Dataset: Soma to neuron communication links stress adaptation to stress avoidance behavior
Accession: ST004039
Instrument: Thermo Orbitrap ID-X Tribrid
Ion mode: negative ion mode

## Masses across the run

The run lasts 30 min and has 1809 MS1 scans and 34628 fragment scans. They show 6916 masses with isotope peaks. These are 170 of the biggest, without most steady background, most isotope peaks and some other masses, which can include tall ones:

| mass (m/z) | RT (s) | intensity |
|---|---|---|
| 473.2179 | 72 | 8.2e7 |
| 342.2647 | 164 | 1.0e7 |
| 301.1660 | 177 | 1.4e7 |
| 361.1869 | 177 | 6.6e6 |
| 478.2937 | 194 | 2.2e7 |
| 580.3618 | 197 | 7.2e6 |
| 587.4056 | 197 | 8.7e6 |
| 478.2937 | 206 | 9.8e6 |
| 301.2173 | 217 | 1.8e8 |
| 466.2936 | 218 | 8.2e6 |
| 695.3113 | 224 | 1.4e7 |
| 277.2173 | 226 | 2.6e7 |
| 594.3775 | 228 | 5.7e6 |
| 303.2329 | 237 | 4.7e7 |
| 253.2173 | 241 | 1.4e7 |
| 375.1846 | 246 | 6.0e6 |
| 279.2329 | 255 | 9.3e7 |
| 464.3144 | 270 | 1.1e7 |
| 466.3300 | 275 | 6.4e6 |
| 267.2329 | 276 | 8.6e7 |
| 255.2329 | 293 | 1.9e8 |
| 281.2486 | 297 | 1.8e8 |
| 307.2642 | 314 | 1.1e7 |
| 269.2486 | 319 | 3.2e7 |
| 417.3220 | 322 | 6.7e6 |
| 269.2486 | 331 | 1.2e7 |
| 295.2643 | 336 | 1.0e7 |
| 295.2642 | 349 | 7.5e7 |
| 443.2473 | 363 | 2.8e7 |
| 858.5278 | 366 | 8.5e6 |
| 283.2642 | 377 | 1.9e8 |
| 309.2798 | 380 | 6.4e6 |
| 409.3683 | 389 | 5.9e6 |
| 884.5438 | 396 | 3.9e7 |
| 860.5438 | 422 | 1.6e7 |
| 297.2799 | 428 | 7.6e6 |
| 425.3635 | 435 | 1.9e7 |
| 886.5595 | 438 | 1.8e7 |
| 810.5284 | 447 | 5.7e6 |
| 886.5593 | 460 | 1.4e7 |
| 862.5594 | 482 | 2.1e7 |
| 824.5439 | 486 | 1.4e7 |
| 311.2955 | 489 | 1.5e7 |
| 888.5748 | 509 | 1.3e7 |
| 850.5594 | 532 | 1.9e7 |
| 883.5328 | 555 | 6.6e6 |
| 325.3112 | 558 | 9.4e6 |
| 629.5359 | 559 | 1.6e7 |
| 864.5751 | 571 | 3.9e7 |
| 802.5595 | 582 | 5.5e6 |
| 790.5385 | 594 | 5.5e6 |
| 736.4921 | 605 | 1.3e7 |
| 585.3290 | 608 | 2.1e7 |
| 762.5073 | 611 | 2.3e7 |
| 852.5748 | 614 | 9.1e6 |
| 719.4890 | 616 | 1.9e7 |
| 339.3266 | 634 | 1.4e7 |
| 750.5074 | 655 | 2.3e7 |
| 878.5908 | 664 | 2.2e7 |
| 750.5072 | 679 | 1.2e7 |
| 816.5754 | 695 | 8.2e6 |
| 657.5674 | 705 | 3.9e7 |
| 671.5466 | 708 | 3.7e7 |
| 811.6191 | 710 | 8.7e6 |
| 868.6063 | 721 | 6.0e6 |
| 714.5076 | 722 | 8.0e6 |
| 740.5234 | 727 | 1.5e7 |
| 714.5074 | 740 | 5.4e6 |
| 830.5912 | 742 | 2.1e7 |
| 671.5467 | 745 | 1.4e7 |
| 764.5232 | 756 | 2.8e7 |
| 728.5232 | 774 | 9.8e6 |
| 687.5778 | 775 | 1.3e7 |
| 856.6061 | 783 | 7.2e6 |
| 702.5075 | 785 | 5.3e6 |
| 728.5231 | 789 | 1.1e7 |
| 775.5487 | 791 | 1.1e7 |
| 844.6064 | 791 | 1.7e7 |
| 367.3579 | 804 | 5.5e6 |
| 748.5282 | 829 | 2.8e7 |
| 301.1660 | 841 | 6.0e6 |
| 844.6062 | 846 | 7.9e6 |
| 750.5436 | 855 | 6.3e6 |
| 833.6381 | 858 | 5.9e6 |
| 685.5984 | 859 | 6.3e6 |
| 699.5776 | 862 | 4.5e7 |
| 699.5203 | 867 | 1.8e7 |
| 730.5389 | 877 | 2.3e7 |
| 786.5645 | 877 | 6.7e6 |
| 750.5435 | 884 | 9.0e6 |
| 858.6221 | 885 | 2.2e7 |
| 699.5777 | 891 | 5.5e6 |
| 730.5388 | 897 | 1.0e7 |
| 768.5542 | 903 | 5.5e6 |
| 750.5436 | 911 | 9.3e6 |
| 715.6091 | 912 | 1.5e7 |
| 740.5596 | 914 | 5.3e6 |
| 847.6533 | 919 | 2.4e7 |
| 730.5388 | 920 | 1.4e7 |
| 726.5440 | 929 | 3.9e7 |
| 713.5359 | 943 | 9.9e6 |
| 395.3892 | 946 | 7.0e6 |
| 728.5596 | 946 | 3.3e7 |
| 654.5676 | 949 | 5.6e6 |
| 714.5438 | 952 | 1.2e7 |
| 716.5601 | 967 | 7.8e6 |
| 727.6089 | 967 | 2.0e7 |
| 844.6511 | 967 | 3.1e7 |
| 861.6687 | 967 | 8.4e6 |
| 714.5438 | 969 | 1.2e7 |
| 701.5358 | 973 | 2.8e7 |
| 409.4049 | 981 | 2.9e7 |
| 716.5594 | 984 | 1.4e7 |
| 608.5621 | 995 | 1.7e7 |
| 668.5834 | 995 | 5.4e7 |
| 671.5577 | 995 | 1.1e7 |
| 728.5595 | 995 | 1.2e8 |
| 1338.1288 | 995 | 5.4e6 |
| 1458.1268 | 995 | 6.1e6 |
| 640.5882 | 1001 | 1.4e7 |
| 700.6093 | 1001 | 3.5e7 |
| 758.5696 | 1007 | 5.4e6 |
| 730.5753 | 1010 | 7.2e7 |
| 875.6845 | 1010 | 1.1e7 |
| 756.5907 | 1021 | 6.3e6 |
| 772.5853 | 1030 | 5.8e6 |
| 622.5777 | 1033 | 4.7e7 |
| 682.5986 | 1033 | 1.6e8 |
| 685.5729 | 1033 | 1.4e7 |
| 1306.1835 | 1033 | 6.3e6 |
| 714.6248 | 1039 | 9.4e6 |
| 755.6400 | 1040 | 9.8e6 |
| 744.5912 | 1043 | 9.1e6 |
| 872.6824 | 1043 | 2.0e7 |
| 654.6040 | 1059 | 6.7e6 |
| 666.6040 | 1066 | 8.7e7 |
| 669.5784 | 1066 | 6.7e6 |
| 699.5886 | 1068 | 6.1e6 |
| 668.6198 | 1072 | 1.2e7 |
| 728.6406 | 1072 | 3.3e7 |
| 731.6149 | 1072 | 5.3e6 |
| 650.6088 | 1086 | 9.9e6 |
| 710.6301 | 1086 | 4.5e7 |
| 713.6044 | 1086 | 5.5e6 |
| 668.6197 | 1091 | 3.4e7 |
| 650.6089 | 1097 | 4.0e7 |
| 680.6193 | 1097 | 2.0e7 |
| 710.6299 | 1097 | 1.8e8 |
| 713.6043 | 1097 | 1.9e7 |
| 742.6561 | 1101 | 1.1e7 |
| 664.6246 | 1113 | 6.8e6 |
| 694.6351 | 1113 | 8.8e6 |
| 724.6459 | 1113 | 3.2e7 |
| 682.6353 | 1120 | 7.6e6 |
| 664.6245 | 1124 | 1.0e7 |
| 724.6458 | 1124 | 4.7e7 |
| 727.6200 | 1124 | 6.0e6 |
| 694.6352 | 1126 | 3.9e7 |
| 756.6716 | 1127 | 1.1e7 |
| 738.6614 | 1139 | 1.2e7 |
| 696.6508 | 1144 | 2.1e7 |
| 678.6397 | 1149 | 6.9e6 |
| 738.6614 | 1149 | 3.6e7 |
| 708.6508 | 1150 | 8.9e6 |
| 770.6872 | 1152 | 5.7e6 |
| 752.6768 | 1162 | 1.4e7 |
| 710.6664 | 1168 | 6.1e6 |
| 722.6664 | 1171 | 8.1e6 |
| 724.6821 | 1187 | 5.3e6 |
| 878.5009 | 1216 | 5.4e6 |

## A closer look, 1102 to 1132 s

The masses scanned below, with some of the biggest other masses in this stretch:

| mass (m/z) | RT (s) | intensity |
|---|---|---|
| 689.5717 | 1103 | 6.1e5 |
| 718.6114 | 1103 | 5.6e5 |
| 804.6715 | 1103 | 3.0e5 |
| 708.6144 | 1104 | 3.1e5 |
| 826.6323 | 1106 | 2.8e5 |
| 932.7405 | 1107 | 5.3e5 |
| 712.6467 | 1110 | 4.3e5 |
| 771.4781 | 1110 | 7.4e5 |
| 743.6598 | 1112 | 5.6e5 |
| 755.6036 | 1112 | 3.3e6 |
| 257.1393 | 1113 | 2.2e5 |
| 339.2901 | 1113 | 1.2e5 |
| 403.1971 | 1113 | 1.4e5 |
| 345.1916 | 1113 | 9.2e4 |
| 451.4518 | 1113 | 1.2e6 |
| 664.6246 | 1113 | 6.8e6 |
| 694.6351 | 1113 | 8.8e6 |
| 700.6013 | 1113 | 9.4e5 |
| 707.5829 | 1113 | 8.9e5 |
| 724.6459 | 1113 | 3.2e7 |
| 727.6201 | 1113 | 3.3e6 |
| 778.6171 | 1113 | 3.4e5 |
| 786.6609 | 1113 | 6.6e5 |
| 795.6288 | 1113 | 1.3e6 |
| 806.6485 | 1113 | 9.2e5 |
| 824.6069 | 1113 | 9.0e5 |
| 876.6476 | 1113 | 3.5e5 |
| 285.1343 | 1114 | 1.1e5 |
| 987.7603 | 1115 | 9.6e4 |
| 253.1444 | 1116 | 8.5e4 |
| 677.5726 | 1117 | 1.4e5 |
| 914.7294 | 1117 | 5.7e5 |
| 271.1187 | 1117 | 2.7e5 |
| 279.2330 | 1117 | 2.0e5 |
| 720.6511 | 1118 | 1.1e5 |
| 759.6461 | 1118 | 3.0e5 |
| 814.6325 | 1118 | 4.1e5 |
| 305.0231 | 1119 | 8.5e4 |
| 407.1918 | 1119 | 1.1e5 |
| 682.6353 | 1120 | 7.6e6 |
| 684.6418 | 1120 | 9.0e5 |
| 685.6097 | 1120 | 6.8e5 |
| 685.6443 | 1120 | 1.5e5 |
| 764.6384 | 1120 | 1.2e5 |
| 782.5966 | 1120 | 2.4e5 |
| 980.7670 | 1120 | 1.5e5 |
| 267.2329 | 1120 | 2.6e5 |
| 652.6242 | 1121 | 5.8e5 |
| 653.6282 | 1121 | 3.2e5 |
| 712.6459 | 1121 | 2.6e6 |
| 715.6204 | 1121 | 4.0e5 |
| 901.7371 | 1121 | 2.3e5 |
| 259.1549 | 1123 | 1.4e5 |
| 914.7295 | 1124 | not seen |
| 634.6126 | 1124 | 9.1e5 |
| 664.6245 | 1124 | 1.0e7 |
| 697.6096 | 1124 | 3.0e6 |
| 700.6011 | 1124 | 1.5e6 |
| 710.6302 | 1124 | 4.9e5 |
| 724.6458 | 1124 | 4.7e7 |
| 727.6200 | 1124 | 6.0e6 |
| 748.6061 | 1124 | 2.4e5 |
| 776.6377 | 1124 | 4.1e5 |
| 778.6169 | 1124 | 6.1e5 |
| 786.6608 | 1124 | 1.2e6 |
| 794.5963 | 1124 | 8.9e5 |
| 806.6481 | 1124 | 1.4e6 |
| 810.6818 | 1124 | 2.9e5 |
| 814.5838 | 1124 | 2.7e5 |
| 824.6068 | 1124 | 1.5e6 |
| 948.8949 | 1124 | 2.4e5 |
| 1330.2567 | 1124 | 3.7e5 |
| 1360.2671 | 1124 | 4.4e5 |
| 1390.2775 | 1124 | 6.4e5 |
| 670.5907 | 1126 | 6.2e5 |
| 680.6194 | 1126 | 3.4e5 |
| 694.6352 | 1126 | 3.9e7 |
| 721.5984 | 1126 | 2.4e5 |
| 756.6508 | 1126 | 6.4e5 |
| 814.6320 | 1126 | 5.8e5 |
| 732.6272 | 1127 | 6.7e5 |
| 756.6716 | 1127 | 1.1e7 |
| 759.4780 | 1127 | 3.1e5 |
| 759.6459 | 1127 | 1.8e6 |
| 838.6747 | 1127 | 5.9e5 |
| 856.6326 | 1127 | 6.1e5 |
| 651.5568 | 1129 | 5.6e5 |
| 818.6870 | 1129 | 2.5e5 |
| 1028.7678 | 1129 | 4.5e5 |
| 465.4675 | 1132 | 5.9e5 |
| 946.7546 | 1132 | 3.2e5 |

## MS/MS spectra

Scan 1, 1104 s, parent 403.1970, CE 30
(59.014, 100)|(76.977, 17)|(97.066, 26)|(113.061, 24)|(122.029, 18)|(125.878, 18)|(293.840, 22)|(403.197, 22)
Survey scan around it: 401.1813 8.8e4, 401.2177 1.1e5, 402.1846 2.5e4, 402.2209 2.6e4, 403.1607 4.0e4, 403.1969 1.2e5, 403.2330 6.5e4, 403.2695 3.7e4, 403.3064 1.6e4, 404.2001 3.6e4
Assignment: Composition C19H31O9-; not identified further.

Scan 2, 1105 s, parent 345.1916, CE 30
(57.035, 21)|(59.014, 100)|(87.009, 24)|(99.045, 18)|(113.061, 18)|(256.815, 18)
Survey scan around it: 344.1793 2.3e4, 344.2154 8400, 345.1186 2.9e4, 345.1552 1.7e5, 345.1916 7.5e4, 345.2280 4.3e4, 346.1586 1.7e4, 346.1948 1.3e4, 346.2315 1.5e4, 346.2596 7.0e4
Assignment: Composition C17H29O7-; not identified further.

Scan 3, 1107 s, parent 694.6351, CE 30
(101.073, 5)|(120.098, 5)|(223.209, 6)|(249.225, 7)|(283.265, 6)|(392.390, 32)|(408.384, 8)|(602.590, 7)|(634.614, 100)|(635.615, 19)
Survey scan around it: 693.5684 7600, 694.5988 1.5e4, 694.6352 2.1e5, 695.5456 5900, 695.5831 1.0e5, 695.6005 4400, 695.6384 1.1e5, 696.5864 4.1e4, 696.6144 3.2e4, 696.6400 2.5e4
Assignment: C43H84NO5-; most likely C41H81NO3 as [M+CH3COO]-. No structure assigned. Likely class: Sphingolipids.

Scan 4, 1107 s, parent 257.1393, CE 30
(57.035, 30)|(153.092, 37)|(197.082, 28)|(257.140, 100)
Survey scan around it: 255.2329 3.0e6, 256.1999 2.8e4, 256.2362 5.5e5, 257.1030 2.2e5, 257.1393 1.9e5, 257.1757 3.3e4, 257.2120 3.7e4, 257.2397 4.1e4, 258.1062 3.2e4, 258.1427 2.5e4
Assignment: Composition C13H21O5-; not identified further.
Candidates for C13H22O5 [M-H]-, with the chance of each: propyl 6-(2-methyl-1,3-dioxolan-2-yl)-3-oxohexanoate, CCCOC(=O)CC(=O)CCCC1(C)OCCO1, p=0.09 | 3-acetyl-1,1-di(propan-2-yloxy)pentane-2,4-dione, CC(=O)C(C(C)=O)C(=O)C(OC(C)C)OC(C)C, p=0.07 | none of these, p=0.84

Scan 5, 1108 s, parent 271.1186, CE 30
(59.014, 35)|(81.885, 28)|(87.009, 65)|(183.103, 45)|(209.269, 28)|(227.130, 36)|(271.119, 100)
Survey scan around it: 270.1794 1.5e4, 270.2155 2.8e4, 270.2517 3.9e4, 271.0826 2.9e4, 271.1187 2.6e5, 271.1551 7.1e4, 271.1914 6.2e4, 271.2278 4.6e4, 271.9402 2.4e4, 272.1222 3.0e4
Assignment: Composition C13H19O6-; not identified further.

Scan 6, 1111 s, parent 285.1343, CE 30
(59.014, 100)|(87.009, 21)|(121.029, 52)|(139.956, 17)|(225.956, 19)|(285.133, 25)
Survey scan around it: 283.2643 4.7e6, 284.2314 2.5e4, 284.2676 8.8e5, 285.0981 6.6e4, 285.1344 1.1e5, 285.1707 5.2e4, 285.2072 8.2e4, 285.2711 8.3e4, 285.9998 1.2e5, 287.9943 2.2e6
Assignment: Composition C14H21O6-; not identified further.

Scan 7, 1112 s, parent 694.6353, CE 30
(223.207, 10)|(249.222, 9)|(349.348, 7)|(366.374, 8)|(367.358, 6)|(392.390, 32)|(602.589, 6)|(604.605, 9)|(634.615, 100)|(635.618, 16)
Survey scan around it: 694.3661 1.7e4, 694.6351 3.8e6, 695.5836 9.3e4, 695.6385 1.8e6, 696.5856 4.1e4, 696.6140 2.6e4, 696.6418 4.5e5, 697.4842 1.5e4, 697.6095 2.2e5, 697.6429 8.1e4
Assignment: Peaks explained: 634.615 C41H80NO3-, 392.390 C26H50NO-, 223.207 C15H27O-. [M+CH3COO]- of C41H81NO3. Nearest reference: Cer 41:1;O2; the fit is partial.

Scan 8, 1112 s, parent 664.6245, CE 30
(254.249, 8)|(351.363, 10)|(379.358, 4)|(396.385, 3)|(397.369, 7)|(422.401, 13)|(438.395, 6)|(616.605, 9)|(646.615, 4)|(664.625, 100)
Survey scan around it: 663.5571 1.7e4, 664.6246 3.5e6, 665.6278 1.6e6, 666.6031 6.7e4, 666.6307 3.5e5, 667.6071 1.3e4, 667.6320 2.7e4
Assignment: Composition C42H82NO4-; not identified further.

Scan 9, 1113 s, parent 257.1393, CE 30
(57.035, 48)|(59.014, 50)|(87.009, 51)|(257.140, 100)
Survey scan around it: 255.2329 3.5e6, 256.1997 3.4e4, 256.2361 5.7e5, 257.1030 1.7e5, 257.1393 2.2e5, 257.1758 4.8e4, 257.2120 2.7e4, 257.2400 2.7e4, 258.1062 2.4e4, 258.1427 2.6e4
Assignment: Composition C13H21O5-; not identified further.

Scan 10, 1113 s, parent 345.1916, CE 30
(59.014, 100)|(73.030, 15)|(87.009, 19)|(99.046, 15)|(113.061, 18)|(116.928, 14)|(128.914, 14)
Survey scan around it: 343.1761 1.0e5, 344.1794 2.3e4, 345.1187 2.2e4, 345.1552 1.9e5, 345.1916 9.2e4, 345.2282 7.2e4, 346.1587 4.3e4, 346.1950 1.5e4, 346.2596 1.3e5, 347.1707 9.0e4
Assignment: Composition C17H29O7-; not identified further.

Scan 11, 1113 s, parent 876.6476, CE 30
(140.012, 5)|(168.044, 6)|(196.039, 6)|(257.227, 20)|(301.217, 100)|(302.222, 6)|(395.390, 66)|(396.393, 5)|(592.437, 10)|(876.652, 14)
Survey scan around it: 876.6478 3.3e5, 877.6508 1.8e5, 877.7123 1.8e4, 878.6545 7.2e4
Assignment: phosphatidylethanolamine; PE 20:5_26:0; C51H92NO8P; [M-H]-.

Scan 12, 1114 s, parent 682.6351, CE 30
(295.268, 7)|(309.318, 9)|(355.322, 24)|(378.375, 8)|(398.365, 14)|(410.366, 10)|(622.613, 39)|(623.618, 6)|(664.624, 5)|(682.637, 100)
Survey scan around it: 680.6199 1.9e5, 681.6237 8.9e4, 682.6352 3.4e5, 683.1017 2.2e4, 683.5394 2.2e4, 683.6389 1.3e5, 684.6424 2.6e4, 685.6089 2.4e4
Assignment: Composition C42H84NO5-; not identified further. Likely class: Sphingolipids.

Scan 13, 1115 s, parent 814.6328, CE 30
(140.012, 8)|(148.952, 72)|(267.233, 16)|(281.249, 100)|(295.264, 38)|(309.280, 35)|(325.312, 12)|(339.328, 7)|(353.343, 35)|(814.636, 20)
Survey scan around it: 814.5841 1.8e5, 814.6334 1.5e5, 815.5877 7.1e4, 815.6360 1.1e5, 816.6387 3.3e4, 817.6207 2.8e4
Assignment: Composition C46H89NO8P-; not identified further.

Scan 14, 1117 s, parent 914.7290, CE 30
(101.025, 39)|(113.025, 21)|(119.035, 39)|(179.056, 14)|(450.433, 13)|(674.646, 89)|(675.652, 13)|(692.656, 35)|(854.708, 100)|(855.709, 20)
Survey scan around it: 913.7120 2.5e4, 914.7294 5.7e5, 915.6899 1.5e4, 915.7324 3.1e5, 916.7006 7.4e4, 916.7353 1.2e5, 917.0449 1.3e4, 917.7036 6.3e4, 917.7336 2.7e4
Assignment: Fragments: 854.708 C50H96NO9-, 119.035 C4H7O4-, 101.025 C4H5O3-. Level 3: C50H97NO9 | [M+CH3COO]- | HexCer 44:1;O3 or isomer.

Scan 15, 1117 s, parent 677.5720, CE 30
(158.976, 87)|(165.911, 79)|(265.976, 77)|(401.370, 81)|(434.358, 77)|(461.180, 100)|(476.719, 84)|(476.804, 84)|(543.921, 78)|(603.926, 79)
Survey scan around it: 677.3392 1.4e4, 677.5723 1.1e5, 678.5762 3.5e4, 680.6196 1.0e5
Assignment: Likely inorganic or metal-containing ion.

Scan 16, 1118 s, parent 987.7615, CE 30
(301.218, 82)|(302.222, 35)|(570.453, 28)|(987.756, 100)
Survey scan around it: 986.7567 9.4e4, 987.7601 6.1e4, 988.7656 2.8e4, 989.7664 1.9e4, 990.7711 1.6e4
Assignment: Tentatively CCC=CCC=CCC=CCC=CCC=CCCCC(=O)OC(COC=CCCCCCCCCCCCCCCCC)COP(=O)(O)OCCNC(=O)CCCCCCCCCCCCCCC or a related isomer (C59H106NO8P, [M-H]-). Likely class: Glycerophospholipids. What was isolated is the M+1 isotope of that ion.

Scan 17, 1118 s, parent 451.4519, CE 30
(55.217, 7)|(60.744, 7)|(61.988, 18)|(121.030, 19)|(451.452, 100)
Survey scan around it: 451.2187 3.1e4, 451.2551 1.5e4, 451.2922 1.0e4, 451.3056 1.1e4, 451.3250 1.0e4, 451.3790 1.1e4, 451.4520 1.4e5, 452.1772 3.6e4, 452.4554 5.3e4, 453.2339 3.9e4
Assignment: Composition C30H59O2-; not identified further. A better scan would help confirm this.

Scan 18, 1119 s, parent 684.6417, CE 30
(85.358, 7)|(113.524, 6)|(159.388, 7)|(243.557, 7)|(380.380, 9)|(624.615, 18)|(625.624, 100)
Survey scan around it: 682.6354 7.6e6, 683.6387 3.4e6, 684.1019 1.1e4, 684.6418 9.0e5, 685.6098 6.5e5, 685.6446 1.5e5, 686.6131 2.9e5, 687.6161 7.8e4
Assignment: Likely inorganic or metal-containing ion.

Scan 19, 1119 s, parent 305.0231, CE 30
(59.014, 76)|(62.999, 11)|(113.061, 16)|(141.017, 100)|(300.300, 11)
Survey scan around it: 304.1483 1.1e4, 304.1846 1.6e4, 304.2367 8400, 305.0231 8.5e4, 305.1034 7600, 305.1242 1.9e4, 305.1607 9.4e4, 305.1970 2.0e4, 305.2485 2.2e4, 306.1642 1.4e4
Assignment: Probably not a sample metabolite as such: salt cluster ion, C8H12O8Na3-. The spectrum may be mixed.

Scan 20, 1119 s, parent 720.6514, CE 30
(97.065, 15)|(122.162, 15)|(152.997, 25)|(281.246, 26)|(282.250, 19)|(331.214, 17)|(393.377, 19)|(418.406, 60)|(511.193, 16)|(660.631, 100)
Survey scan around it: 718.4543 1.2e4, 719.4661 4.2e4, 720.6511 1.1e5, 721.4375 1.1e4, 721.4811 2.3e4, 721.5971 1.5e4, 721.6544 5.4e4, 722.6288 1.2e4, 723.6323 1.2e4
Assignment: Ion formula probably C45H86NO5-. A better scan would help confirm this.

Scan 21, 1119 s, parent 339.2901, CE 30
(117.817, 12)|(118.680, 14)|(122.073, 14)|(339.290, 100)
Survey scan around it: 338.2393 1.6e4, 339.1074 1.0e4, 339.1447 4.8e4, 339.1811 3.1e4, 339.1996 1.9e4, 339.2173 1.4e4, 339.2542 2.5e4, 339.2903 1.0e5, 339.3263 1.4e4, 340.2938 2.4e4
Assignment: Ion formula probably C21H39O3-. A better scan would help confirm this. The spectrum may be mixed.

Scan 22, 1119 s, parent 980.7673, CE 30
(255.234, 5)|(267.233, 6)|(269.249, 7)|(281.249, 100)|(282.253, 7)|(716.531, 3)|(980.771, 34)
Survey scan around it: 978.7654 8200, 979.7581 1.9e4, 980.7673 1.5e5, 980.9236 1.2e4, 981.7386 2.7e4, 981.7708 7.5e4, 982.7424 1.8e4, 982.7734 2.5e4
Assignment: Ion formula probably C57H107NO9P-.
Candidates for C57H108NO9P [M-H]-, with the chance of each: CCCCCCCCC=CCCCCCCCC(=O)OCC(COP(=O)(O)OCCNC(=O)CCCCCCCCCCCCCCC)OC(=O)CCCCCCCC=CCCCCCCCC, p=0.21 | none of these, p=0.79

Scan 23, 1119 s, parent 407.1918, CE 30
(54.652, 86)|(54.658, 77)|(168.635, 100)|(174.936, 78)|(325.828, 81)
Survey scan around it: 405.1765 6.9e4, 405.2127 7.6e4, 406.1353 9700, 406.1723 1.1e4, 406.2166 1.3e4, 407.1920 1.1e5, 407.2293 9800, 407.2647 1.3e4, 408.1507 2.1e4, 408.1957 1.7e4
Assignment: Ion formula probably C18H31O10-. A better scan would help confirm this. Some main peaks are unassigned, so the spectrum may be mixed.

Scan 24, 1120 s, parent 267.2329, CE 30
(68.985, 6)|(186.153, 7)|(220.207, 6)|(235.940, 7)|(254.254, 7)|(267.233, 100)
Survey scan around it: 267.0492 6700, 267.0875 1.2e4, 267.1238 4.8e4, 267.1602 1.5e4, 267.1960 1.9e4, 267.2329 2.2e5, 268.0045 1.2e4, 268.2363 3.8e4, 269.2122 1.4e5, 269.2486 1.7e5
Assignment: Composition C17H31O2-; not identified further. A better scan would help confirm this.

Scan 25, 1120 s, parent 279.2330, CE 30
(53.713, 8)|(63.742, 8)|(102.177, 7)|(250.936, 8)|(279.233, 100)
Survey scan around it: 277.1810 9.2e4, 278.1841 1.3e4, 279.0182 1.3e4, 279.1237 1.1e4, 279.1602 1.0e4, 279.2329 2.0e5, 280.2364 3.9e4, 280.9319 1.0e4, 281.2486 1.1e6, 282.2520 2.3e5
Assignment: Ion formula probably C18H31O2-. May be an in-source fragment.

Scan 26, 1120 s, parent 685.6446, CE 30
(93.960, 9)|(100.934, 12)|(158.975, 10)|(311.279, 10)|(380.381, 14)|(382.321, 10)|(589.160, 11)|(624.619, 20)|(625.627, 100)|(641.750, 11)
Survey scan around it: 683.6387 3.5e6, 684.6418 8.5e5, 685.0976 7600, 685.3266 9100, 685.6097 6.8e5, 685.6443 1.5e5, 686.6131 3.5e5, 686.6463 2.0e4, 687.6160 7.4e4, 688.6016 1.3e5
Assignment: Likely inorganic or metal-containing ion. The spectrum may be mixed.

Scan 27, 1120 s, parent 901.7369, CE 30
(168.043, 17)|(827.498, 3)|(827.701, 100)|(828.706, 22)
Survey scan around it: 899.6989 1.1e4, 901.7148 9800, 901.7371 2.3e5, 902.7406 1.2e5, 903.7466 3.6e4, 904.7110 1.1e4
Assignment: Lipid SM 44:1;O2 (C49H99N2O6P, [M+CH3COO]-); chains and positions are not fixed.

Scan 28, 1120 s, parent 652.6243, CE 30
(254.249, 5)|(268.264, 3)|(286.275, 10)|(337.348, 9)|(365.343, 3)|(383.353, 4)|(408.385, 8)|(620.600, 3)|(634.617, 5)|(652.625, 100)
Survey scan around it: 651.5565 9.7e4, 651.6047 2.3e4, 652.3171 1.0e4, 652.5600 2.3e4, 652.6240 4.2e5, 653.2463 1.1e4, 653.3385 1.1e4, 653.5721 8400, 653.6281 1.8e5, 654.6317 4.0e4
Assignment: Fragments: 408.385 C26H50NO2-, 383.353 C24H47O3-, 365.343 C24H45O2-, 337.348 C23H45O-, 286.275 C17H36NO2-, 254.249 C16H32NO-. Composition C41H82NO4-; not identified further. Likely class: Sphingolipids.

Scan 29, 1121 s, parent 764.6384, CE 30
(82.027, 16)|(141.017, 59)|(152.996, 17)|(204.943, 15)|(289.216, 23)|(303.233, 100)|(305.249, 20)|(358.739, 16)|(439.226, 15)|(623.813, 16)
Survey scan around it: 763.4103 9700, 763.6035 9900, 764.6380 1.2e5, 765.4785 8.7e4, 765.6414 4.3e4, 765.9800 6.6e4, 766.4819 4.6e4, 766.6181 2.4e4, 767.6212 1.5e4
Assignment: Ion formula probably C44H87NNaO7-. This ion alone may not settle the call.

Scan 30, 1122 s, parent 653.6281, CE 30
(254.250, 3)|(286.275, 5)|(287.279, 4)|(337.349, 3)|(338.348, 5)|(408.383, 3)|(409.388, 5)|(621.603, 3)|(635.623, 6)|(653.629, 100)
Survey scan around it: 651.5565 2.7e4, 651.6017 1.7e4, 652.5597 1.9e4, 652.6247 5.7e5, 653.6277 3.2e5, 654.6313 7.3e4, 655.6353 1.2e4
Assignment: Composition C41H82NO4-; not identified further. What was isolated is the M+1 isotope of that ion.

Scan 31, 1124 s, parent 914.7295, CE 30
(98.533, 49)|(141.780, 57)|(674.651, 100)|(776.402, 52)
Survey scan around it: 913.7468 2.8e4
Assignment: Composition C52H100NO11-; not identified further. A better scan would help confirm this. Some main peaks are unassigned, so the spectrum may be mixed.

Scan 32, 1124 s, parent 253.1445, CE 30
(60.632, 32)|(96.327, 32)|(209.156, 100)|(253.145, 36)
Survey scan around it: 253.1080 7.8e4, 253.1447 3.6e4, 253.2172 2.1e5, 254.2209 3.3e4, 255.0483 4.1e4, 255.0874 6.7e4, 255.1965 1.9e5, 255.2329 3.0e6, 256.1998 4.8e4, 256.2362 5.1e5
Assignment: C14H21O4-; most likely C14H22O4 as [M-H]-. No structure assigned. A better scan would help confirm this. The spectrum may be mixed.
Candidates for C14H22O4 [M-H]-, with the chance of each: C=C1C(=O)OC(CCCCCCCC)C1C(=O)O, p=0.23 | 4-methyl-2-octyl-5-oxo-2H-furan-3-carboxylic acid, CCCCCCCCC1OC(=O)C(C)=C1C(=O)O, p=0.05 | none of these, p=0.72

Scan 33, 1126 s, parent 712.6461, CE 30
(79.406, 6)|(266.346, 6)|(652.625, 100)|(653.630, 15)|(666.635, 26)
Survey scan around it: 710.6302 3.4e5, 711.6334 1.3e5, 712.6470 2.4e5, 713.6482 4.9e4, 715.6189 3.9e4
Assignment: C43H86NO6-; most likely C41H83NO4 as [M+CH3COO]-. No structure assigned. Likely class: Sphingolipids.

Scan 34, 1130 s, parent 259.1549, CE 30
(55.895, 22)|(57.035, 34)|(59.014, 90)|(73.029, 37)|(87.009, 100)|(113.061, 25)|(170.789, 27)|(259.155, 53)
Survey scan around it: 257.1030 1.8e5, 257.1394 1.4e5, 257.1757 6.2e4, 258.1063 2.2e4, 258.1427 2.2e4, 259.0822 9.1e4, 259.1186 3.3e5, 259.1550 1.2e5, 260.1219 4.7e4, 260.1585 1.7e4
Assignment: Composition C13H23O5-; not identified further.

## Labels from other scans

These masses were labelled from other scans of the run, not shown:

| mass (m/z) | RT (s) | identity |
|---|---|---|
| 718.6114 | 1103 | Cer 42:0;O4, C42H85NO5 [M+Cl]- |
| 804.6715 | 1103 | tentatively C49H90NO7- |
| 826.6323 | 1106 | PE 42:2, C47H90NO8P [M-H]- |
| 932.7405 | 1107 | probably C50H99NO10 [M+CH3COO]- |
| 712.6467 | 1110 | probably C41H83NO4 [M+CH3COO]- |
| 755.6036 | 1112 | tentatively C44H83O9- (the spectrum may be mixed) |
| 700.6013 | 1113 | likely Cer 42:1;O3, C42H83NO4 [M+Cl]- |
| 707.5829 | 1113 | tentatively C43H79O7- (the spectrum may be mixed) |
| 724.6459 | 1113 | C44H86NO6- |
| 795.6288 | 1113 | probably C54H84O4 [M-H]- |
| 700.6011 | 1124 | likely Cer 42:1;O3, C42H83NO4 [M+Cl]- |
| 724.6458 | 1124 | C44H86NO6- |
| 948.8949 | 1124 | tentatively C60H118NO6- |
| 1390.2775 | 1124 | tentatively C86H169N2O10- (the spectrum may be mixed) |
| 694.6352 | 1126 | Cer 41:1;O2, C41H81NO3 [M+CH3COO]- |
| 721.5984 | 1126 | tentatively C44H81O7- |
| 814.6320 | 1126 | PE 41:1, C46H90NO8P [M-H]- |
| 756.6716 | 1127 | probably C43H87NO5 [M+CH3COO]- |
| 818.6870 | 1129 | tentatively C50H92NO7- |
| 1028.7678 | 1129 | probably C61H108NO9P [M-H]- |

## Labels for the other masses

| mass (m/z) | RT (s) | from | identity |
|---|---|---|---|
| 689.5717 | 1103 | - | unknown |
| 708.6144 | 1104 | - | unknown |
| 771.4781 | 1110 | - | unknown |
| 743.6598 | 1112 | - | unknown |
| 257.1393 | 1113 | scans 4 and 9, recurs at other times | C13H21O5- (perhaps background, or a peak's tail) |
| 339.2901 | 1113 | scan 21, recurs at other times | tentatively C21H39O3- (the spectrum may be mixed) (perhaps background, or a peak's tail) |
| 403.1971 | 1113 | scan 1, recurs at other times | C19H31O9- (perhaps background, or a peak's tail) |
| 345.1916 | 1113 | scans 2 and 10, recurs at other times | C17H29O7- (perhaps background, or a peak's tail) |
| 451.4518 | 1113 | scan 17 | probably C30H59O2- |
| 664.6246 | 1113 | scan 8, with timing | probably [M-H]- of the molecule that gives 700.6013 (likely Cer 42:1;O3) |
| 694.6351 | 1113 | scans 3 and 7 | tentatively Cer 41:1;O2 or an isomer, C41H81NO3 [M+CH3COO]- |
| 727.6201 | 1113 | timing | probably [M+NO3]- of the molecule that gives 700.6013 (likely Cer 42:1;O3) |
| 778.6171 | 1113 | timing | probably [M+CF3COO]- of the molecule that gives 700.6013 (likely Cer 42:1;O3) |
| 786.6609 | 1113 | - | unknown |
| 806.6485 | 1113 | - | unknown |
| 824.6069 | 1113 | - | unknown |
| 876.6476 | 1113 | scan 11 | PE 20:5_26:0, C51H92NO8P [M-H]- |
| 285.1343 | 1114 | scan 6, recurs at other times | C14H21O6- (perhaps background, or a peak's tail) |
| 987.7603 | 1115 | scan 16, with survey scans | probably an isotope peak of 986.7560 |
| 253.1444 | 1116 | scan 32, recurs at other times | probably C14H22O4 [M-H]- (the spectrum may be mixed) (perhaps background, or a peak's tail) |
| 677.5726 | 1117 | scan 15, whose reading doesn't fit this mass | unknown |
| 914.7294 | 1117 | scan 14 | tentatively HexCer 44:1;O3 or an isomer, C50H97NO9 [M+CH3COO]- |
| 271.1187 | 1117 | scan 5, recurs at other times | C13H19O6- (perhaps background, or a peak's tail) |
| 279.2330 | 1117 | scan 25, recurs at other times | tentatively C18H31O2- (perhaps background, or a peak's tail) |
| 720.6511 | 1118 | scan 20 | tentatively C45H86NO5- |
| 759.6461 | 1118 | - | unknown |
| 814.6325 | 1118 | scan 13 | C46H89NO8P- |
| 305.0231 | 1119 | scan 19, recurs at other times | probably a salt cluster ion (perhaps background, or a peak's tail) |
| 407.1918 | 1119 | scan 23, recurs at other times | tentatively C18H31O10- (the spectrum may be mixed) (perhaps background, or a peak's tail) |
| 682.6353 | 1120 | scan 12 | C42H84NO5- |
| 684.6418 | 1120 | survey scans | probably an isotope peak of 682.6353 |
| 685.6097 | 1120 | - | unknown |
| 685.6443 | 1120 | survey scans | probably an isotope peak of 682.6353 |
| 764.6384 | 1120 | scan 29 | tentatively C44H87NNaO7- |
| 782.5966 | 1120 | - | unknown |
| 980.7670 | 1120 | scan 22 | tentatively C57H107NO9P- |
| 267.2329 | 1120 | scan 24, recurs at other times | probably C17H31O2- (perhaps background, or a peak's tail) |
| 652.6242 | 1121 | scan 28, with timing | probably [M-H]- of the molecule that gives 712.6459 (C41H83NO4) |
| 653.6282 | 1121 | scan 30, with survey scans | probably an isotope peak of 652.6242 |
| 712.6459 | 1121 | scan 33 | probably C41H83NO4 [M+CH3COO]- |
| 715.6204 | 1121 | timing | probably [M+NO3]- of the molecule that gives 712.6459 (C41H83NO4) |
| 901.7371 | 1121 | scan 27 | SM 44:1;O2, C49H99N2O6P [M+CH3COO]- |
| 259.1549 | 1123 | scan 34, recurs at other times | C13H23O5- (perhaps background, or a peak's tail) |
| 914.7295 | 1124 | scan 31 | probably C52H100NO11- (the spectrum may be mixed) (not in the survey scan, so doubtful) |
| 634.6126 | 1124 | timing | probably [M-H]- of the molecule that gives 694.6352 (Cer 41:1;O2) |
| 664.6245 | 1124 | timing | probably [M-H]- of the molecule that gives 700.6011 (likely Cer 42:1;O3) |
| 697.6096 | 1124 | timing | probably [M+NO3]- of the molecule that gives 694.6352 (Cer 41:1;O2) |
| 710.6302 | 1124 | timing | probably [M+HCOO]- of the molecule that gives 700.6011 (likely Cer 42:1;O3) |
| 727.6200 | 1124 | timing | probably [M+NO3]- of the molecule that gives 700.6011 (likely Cer 42:1;O3) |
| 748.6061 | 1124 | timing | probably [M+CF3COO]- of the molecule that gives 694.6352 (Cer 41:1;O2) |
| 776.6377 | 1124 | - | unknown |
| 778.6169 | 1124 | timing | probably [M+CF3COO]- of the molecule that gives 700.6011 (likely Cer 42:1;O3) |
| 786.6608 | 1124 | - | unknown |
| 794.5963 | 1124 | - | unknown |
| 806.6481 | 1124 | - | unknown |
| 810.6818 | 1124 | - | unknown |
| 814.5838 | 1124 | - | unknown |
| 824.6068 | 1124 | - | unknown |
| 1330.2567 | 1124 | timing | probably [2M-H]- of the molecule that gives 700.6011 (likely Cer 42:1;O3) |
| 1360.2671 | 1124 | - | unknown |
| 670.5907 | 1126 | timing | probably [M+Cl]- of the molecule that gives 694.6352 (Cer 41:1;O2) |
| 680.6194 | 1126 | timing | probably [M+HCOO]- of the molecule that gives 694.6352 (Cer 41:1;O2) |
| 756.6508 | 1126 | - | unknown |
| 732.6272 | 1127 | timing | probably [M+Cl]- of the molecule that gives 756.6716 (C43H87NO5) |
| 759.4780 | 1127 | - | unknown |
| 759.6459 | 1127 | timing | probably [M+NO3]- of the molecule that gives 756.6716 (C43H87NO5) |
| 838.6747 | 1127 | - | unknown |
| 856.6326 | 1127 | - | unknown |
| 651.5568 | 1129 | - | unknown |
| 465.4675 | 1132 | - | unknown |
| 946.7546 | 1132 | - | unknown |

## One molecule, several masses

- At 1113 s, 4 masses probably come from one molecule, likely Cer 42:1;O3 (C42H83NO4): 700.6013 [M+Cl]-, 664.6246 [M-H]-, 727.6201 [M+NO3]- and 778.6171 [M+CF3COO]-.
- At 1121 s, 3 masses probably come from one molecule, C41H83NO4: 712.6459 [M+CH3COO]-, 652.6242 [M-H]- and 715.6204 [M+NO3]-.
- At 1124 s, 6 masses probably come from one molecule, likely Cer 42:1;O3 (C42H83NO4): 700.6011 [M+Cl]-, 664.6245 [M-H]-, 710.6302 [M+HCOO]-, 727.6200 [M+NO3]-, 778.6169 [M+CF3COO]- and 1330.2567 [2M-H]-.
- At 1126 s, 6 masses probably come from one molecule, Cer 41:1;O2 (C41H81NO3): 694.6352 [M+CH3COO]-, 634.6126 [M-H]-, 680.6194 [M+HCOO]-, 670.5907 [M+Cl]-, 697.6096 [M+NO3]- and 748.6061 [M+CF3COO]-.
- At 1127 s, 3 masses probably come from one molecule, C43H87NO5: 756.6716 [M+CH3COO]-, 732.6272 [M+Cl]- and 759.6459 [M+NO3]-.